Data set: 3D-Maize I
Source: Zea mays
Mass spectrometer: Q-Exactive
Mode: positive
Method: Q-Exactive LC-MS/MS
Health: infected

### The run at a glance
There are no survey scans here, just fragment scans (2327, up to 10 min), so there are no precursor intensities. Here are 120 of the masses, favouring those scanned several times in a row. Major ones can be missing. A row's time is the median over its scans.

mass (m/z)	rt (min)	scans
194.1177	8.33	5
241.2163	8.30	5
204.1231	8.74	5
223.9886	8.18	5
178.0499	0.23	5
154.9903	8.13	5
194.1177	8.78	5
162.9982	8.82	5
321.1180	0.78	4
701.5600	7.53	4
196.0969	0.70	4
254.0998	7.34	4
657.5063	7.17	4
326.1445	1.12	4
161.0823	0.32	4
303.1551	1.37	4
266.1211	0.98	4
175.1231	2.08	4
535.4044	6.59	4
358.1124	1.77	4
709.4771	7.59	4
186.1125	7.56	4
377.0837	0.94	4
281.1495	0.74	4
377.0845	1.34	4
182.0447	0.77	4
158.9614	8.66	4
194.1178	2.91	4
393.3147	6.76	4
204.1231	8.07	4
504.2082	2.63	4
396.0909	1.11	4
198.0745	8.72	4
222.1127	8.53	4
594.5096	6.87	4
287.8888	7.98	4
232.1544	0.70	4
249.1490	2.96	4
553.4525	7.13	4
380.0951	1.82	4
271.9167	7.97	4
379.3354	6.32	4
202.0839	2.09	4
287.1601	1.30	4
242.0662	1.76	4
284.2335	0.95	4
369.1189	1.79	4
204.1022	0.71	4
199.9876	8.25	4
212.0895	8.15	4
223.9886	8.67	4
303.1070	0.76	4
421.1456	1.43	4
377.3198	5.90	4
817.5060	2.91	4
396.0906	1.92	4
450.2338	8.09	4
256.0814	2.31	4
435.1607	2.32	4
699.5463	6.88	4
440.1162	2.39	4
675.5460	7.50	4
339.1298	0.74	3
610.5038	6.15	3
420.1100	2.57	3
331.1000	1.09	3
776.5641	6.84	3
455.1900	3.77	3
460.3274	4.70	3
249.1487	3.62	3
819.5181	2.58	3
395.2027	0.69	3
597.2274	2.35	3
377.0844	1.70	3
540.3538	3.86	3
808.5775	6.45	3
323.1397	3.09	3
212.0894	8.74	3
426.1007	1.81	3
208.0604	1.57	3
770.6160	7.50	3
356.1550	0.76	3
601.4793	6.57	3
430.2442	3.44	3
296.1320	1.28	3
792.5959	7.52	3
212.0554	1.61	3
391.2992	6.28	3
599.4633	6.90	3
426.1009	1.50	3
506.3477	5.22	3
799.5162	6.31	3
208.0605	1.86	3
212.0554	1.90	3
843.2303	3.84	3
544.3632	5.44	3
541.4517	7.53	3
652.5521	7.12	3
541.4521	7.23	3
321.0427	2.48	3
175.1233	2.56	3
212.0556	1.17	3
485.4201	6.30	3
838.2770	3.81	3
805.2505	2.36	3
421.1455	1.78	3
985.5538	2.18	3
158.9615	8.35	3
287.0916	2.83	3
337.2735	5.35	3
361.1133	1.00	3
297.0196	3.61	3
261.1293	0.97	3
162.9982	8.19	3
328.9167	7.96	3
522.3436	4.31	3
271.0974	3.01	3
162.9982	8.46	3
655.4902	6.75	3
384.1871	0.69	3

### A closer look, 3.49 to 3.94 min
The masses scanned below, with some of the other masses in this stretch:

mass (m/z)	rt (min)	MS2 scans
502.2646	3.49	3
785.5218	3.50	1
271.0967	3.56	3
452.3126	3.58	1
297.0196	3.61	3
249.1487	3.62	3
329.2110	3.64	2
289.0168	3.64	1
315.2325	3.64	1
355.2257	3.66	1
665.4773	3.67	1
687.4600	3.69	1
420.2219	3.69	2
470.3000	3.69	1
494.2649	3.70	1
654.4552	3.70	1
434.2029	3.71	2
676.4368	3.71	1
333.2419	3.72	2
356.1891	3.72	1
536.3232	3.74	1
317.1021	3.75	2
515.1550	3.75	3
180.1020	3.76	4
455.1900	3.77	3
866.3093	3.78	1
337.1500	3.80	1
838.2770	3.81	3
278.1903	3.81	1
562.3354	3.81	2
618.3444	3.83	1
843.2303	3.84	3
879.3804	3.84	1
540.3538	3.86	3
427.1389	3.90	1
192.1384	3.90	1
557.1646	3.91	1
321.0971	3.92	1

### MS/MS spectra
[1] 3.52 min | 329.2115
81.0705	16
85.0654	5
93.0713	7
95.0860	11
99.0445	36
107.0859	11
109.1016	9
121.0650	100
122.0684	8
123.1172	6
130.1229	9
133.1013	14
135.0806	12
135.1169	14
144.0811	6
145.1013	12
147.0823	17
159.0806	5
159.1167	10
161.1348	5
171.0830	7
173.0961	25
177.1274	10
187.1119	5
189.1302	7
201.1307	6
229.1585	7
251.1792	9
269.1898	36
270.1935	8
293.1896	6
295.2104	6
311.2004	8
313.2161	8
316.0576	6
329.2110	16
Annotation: Composition C21H29O3+; not identified further. Class: Steroids and steroid derivatives.
Peak formulas, by exact mass:
- 81.0705: C6H9+
- 85.0654: C5H9O+
- 95.0860: C7H11+
- 99.0445: C5H7O2+
- 107.0859: C8H11+
- 109.1016: C8H13+
- 121.0650: C8H9O+
- 123.1172: C9H15+
- 133.1013: C10H13+ (C11H16O3 lost)
- 135.0806: C9H11O+ (C12H18O2 lost)
- 135.1169: C10H15+ (C11H14O3 lost)
- 145.1013: C11H13+ (C10H16O3 lost)
- 159.0806: C11H11O+ (C10H18O2 lost)
- 159.1167: C12H15+ (C9H14O3 lost)
- 173.0961: C12H13O+ (C9H16O2 lost)
- 177.1274: C12H17O+ (C9H12O2 lost)
- 187.1119: C13H15O+ (C8H14O2 lost)
- 229.1585: C16H21O+ (C5H8O2 lost)
- 251.1792: C19H23+ (C2H6O3 lost)
- 269.1898: C19H25O+ (C2H4O2 lost)
- 293.1896: C21H25O+ (2 H2O lost)
- 311.2004: C21H27O2+ (H2O lost)
- 329.2110: precursor

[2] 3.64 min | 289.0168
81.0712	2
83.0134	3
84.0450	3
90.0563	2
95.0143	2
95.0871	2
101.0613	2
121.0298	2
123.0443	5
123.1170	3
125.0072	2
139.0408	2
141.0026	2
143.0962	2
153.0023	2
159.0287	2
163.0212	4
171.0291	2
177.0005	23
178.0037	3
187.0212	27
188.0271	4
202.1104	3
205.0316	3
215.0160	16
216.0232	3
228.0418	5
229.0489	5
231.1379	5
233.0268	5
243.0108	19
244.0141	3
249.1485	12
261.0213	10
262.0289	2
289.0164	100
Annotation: Best ion formula, uncertain: C14H9O5S+.
Peak formulas, by exact mass:
- 83.0134: C4H3O2+
- 177.0005: C9H5O2S+ (C5H4O3 lost)
- 187.0212: C11H7OS+ (C3H2O4 lost)
- 205.0316: C11H9O2S+ (C3O3 lost)
- 215.0160: C12H7O2S+ (C2H2O3 lost)
- 228.0418: C13H8O4+•
- 233.0268: C12H9O3S+ (C2O2 lost)
- 243.0108: C13H7O3S+ (CH2O2 lost)
- 261.0213: C13H9O4S+ (CO lost)
- 289.0164: precursor

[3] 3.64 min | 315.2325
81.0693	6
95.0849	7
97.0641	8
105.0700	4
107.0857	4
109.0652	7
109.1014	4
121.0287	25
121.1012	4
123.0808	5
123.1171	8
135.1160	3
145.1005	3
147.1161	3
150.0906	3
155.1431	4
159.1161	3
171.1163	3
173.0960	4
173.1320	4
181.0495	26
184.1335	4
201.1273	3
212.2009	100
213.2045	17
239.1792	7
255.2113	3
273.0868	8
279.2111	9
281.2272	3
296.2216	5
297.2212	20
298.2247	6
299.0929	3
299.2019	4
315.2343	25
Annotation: Best ion formula, uncertain: C21H31O2+. Some main peaks are unassigned, so the spectrum may be mixed.

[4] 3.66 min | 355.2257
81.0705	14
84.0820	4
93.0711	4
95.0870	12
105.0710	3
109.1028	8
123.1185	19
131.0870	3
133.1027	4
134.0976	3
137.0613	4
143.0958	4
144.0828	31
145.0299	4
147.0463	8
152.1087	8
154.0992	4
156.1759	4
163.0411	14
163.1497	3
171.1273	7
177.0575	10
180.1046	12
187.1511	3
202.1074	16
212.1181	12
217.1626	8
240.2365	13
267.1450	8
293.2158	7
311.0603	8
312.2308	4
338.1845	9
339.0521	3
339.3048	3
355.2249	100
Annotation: Small ions: 81.0705 C6H9+.

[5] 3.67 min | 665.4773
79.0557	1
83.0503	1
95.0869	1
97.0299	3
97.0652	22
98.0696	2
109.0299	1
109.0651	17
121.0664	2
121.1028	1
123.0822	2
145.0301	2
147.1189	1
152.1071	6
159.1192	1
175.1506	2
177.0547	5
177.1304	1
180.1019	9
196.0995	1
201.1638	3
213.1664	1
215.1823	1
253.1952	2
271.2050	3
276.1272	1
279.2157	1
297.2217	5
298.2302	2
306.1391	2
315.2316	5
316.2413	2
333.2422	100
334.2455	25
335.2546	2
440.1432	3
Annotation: Best ion formula, uncertain: C42H65O6+.
Peak formulas, by exact mass:
- 97.0652: C6H9O+
- 109.0651: C7H9O+
- 177.0547: C10H9O3+
- 297.2217: C21H29O+
- 315.2316: C21H31O2+
- 333.2422: C21H33O3+

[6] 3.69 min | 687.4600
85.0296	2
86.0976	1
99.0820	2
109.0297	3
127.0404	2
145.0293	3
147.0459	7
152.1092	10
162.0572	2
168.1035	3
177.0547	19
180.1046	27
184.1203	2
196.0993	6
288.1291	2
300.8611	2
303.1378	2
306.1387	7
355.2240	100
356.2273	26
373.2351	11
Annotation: Likely formula C21H32O3 ([2M+Na]+, ion C42H64NaO6+). Class: Steroids and steroid derivatives. Another ion of the same compound would help confirm this.
Peak formulas, by exact mass:
- 177.0547: C10H9O3+
- 355.2240: C21H32NaO3+
- 373.2351: C21H34NaO4+

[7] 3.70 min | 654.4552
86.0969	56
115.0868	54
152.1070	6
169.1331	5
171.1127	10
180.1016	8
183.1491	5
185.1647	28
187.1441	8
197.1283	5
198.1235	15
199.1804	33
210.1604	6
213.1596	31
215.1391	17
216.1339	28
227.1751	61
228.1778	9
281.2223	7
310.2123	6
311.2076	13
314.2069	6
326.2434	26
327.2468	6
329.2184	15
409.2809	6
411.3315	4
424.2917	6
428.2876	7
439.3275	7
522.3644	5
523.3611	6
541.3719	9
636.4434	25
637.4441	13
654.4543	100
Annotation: Likely formula C32H59N7O7 ([M+H]+, ion C32H60N7O7+). Class: Carboxylic acids and derivatives.
Peak formulas, by exact mass:
- 86.0969: C5H12N+
- 115.0868: C5H11N2O+
- 152.1070: C9H14NO+
- 169.1331: C9H17N2O+
- 171.1127: C8H15N2O2+
- 180.1016: C10H14NO2+
- 183.1491: C10H19N2O+
- 185.1647: C10H21N2O+
- 187.1441: C9H19N2O2+
- 197.1283: C10H17N2O2+
- 198.1235: C9H16N3O2+
- 199.1804: C11H23N2O+
- 210.1604: C11H20N3O+
- 213.1596: C11H21N2O2+
- 215.1391: C10H19N2O3+
- 216.1339: C9H18N3O3+
- 227.1751: C12H23N2O2+
- 281.2223: C16H29N2O2+
- 310.2123: C16H28N3O3+
- 329.2184: C15H29N4O4+
- 409.2809: C21H37N4O4+
- 411.3315: C17H43N6O5+
- 424.2917: C21H38N5O4+
- 428.2876: C20H38N5O5+
- 523.3611: C26H47N6O5+ (C6H13NO2 lost)
- 541.3719: C26H49N6O6+ (C6H11NO lost)
- 636.4434: C32H58N7O6+ (H2O lost)
- 654.4543: precursor

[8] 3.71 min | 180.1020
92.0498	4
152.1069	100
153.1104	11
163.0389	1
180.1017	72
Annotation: [M+H]+ of C10H13NO2; best candidate, uncertain: fusaric acid, CCCCc1ccc(C(=O)O)nc1. Class: Pyridines and derivatives.
Peak formulas, by exact mass:
- 152.1069: C9H14NO+ (CO lost)
- 180.1017: precursor
Chance of each structure for C10H13NO2 [M+H]+:
- fusaric acid, CCCCc1ccc(C(=O)O)nc1: 57%
- not listed: 43%

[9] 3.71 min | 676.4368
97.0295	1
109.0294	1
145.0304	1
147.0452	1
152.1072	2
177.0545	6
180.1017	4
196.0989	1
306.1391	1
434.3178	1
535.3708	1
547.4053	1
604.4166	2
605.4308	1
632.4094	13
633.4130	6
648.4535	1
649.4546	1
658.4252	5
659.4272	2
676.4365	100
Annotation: Comes out with scan 7, and the two masses fit one molecule, C32H59N7O7, as [M+H]+ there and [M+Na]+ here. So this ion is probably C32H59N7NaO7+.
Peak formulas, by exact mass:
- 97.0295: C5H5O2+
- 109.0294: C6H5O2+
- 147.0452: C9H7O2+
- 152.1072: C9H14NO+
- 177.0545: C10H9O3+
- 180.1017: C10H14NO2+
- 306.1391: C8H21N5NaO6+
- 604.4166: C29H55N7NaO5+ (C3H4O2 lost)
- 632.4094: C30H55N7NaO6+ (C2H4O lost)
- 658.4252: C32H57N7NaO6+ (H2O lost)
- 676.4365: precursor

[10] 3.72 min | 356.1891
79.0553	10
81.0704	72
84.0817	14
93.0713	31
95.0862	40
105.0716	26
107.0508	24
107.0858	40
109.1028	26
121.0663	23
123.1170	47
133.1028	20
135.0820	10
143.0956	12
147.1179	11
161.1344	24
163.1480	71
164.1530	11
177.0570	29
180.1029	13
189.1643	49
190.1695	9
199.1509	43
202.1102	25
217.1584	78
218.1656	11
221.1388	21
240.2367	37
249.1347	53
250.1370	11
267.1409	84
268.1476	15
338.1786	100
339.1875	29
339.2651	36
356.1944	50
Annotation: Best ion formula, uncertain: C18H30NO4S+.
Peak formulas, by exact mass:
- 79.0553: C6H7+
- 81.0704: C6H9+
- 84.0817: C5H10N+
- 95.0862: C7H11+
- 107.0858: C8H11+
- 123.1170: C9H15+
- 147.1179: C11H15+
- 163.1480: C12H19+ (C6H11NO4S lost)
- 180.1029: C10H14NO2+ (C8H16O2S lost)
- 189.1643: C14H21+ (C4H9NO4S lost)
- 217.1584: C15H21O+ (C3H9NO3S lost)
- 267.1409: C15H23O2S+ (C3H7NO2 lost)
- 338.1786: C18H28NO3S+ (H2O lost)
- 339.1875: C18H29NO3S+•

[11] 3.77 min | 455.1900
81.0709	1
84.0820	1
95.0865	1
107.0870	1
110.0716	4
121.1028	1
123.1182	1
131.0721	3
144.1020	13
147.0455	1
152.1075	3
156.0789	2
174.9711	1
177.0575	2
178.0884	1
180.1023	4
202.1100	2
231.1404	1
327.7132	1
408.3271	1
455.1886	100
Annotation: Best ion formula, uncertain: C20H32NaO10+. Another ion of the same compound would help confirm this.

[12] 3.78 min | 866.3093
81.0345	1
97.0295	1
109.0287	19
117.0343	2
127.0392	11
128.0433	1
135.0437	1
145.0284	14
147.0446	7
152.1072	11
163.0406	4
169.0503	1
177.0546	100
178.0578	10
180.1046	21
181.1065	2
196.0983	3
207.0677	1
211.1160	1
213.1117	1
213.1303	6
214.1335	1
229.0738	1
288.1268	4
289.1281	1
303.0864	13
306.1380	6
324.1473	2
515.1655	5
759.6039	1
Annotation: Small ions: 152.1072 C9H14NO+, 127.0392 C6H7O3+, 109.0287 C6H5O2+.

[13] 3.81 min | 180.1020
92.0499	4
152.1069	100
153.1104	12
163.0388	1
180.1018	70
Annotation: [M+H]+ of C10H13NO2; best candidate, uncertain: fusaric acid, CCCCc1ccc(C(=O)O)nc1. Class: Pyridines and derivatives.
Peak formulas, by exact mass:
- 152.1069: C9H14NO+ (CO lost)
- 180.1018: precursor
Chance of each structure for C10H13NO2 [M+H]+:
- fusaric acid, CCCCc1ccc(C(=O)O)nc1: 57%
- not listed: 43%

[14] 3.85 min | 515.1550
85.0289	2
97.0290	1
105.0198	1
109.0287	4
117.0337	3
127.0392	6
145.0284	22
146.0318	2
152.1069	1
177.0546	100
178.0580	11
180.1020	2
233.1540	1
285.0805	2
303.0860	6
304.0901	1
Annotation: Likely formula C26H26O11 ([M+H]+, ion C26H27O11+). Class: Cinnamic acids and derivatives.
Peak formulas, by exact mass:
- 109.0287: C6H5O2+
- 127.0392: C6H7O3+
- 145.0284: C9H5O2+
- 177.0546: C10H9O3+
- 303.0860: C16H15O6+
Chance of each structure for C26H28O12 [M+H-H2O]+:
- COc1cc(C=CC(=O)OC2C(O)C(O)C(O)C(OC(=O)C=Cc3ccc(O)c(OC)c3)C2O)ccc1O: 9%
- COc1cc(C=CC(=O)OC2C(O)C(O)C(OC(=O)C=Cc3ccc(O)c(OC)c3)C(O)C2O)ccc1O: 6%
- not listed: 85%

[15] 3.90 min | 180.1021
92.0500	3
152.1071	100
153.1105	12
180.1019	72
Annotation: [M+H]+ of C10H13NO2; best candidate, uncertain: fusaric acid, CCCCc1ccc(C(=O)O)nc1. Class: Pyridines and derivatives.
Peak formulas, by exact mass:
- 152.1071: C9H14NO+ (CO lost)
- 180.1019: precursor
Chance of each structure for C10H13NO2 [M+H]+:
- fusaric acid, CCCCc1ccc(C(=O)O)nc1: 57%
- not listed: 43%

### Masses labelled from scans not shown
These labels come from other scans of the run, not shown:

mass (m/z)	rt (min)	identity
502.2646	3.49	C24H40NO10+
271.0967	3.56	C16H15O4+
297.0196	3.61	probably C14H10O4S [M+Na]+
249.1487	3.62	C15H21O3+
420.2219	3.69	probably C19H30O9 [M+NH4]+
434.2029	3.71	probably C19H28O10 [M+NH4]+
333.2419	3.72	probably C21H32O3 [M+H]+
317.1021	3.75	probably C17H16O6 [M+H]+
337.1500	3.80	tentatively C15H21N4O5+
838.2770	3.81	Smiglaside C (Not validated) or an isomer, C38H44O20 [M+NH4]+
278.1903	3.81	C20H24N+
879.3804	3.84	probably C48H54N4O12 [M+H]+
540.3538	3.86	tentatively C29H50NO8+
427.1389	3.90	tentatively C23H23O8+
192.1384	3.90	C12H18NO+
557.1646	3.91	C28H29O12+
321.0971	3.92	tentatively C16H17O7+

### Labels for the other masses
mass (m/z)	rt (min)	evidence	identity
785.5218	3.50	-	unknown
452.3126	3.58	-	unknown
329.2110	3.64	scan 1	C21H29O3+
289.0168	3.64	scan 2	tentatively C14H9O5S+
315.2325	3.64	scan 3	tentatively C21H31O2+ (the spectrum may be mixed)
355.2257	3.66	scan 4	unknown
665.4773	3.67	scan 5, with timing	probably [2M+H]+ of the molecule that gives 333.2419 (C21H32O3)
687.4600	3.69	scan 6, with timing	probably [2M+Na]+ of the molecule that gives 333.2419 (C21H32O3)
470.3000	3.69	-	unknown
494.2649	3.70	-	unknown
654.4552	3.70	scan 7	probably C32H59N7O7 [M+H]+
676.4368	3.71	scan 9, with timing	probably [M+Na]+ of the molecule that gives 654.4552 (C32H59N7O7)
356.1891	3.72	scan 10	tentatively C18H30NO4S+
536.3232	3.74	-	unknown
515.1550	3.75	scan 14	probably C26H26O11 [M+H]+
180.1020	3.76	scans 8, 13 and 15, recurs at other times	tentatively fusaric acid, C10H13NO2 [M+H]+ (perhaps background, or a peak's tail)
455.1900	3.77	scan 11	tentatively C20H32NaO10+
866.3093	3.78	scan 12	unknown
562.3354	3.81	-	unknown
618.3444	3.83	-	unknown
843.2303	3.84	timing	probably [M+Na]+ of the molecule that gives 838.2770 (Smiglaside C (Not validated) or an isomer)

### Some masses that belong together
- At 3.70 min, 2 masses probably come from one molecule, C32H59N7O7: 654.4552 [M+H]+ and 676.4368 [M+Na]+.
- At 3.72 min, 3 masses probably come from one molecule, C21H32O3: 333.2419 [M+H]+, 665.4773 [2M+H]+ and 687.4600 [2M+Na]+.
- At 3.81 min, 2 masses probably come from one molecule, Smiglaside C (Not validated) or an isomer (C38H44O20): 838.2770 [M+NH4]+ and 843.2303 [M+Na]+.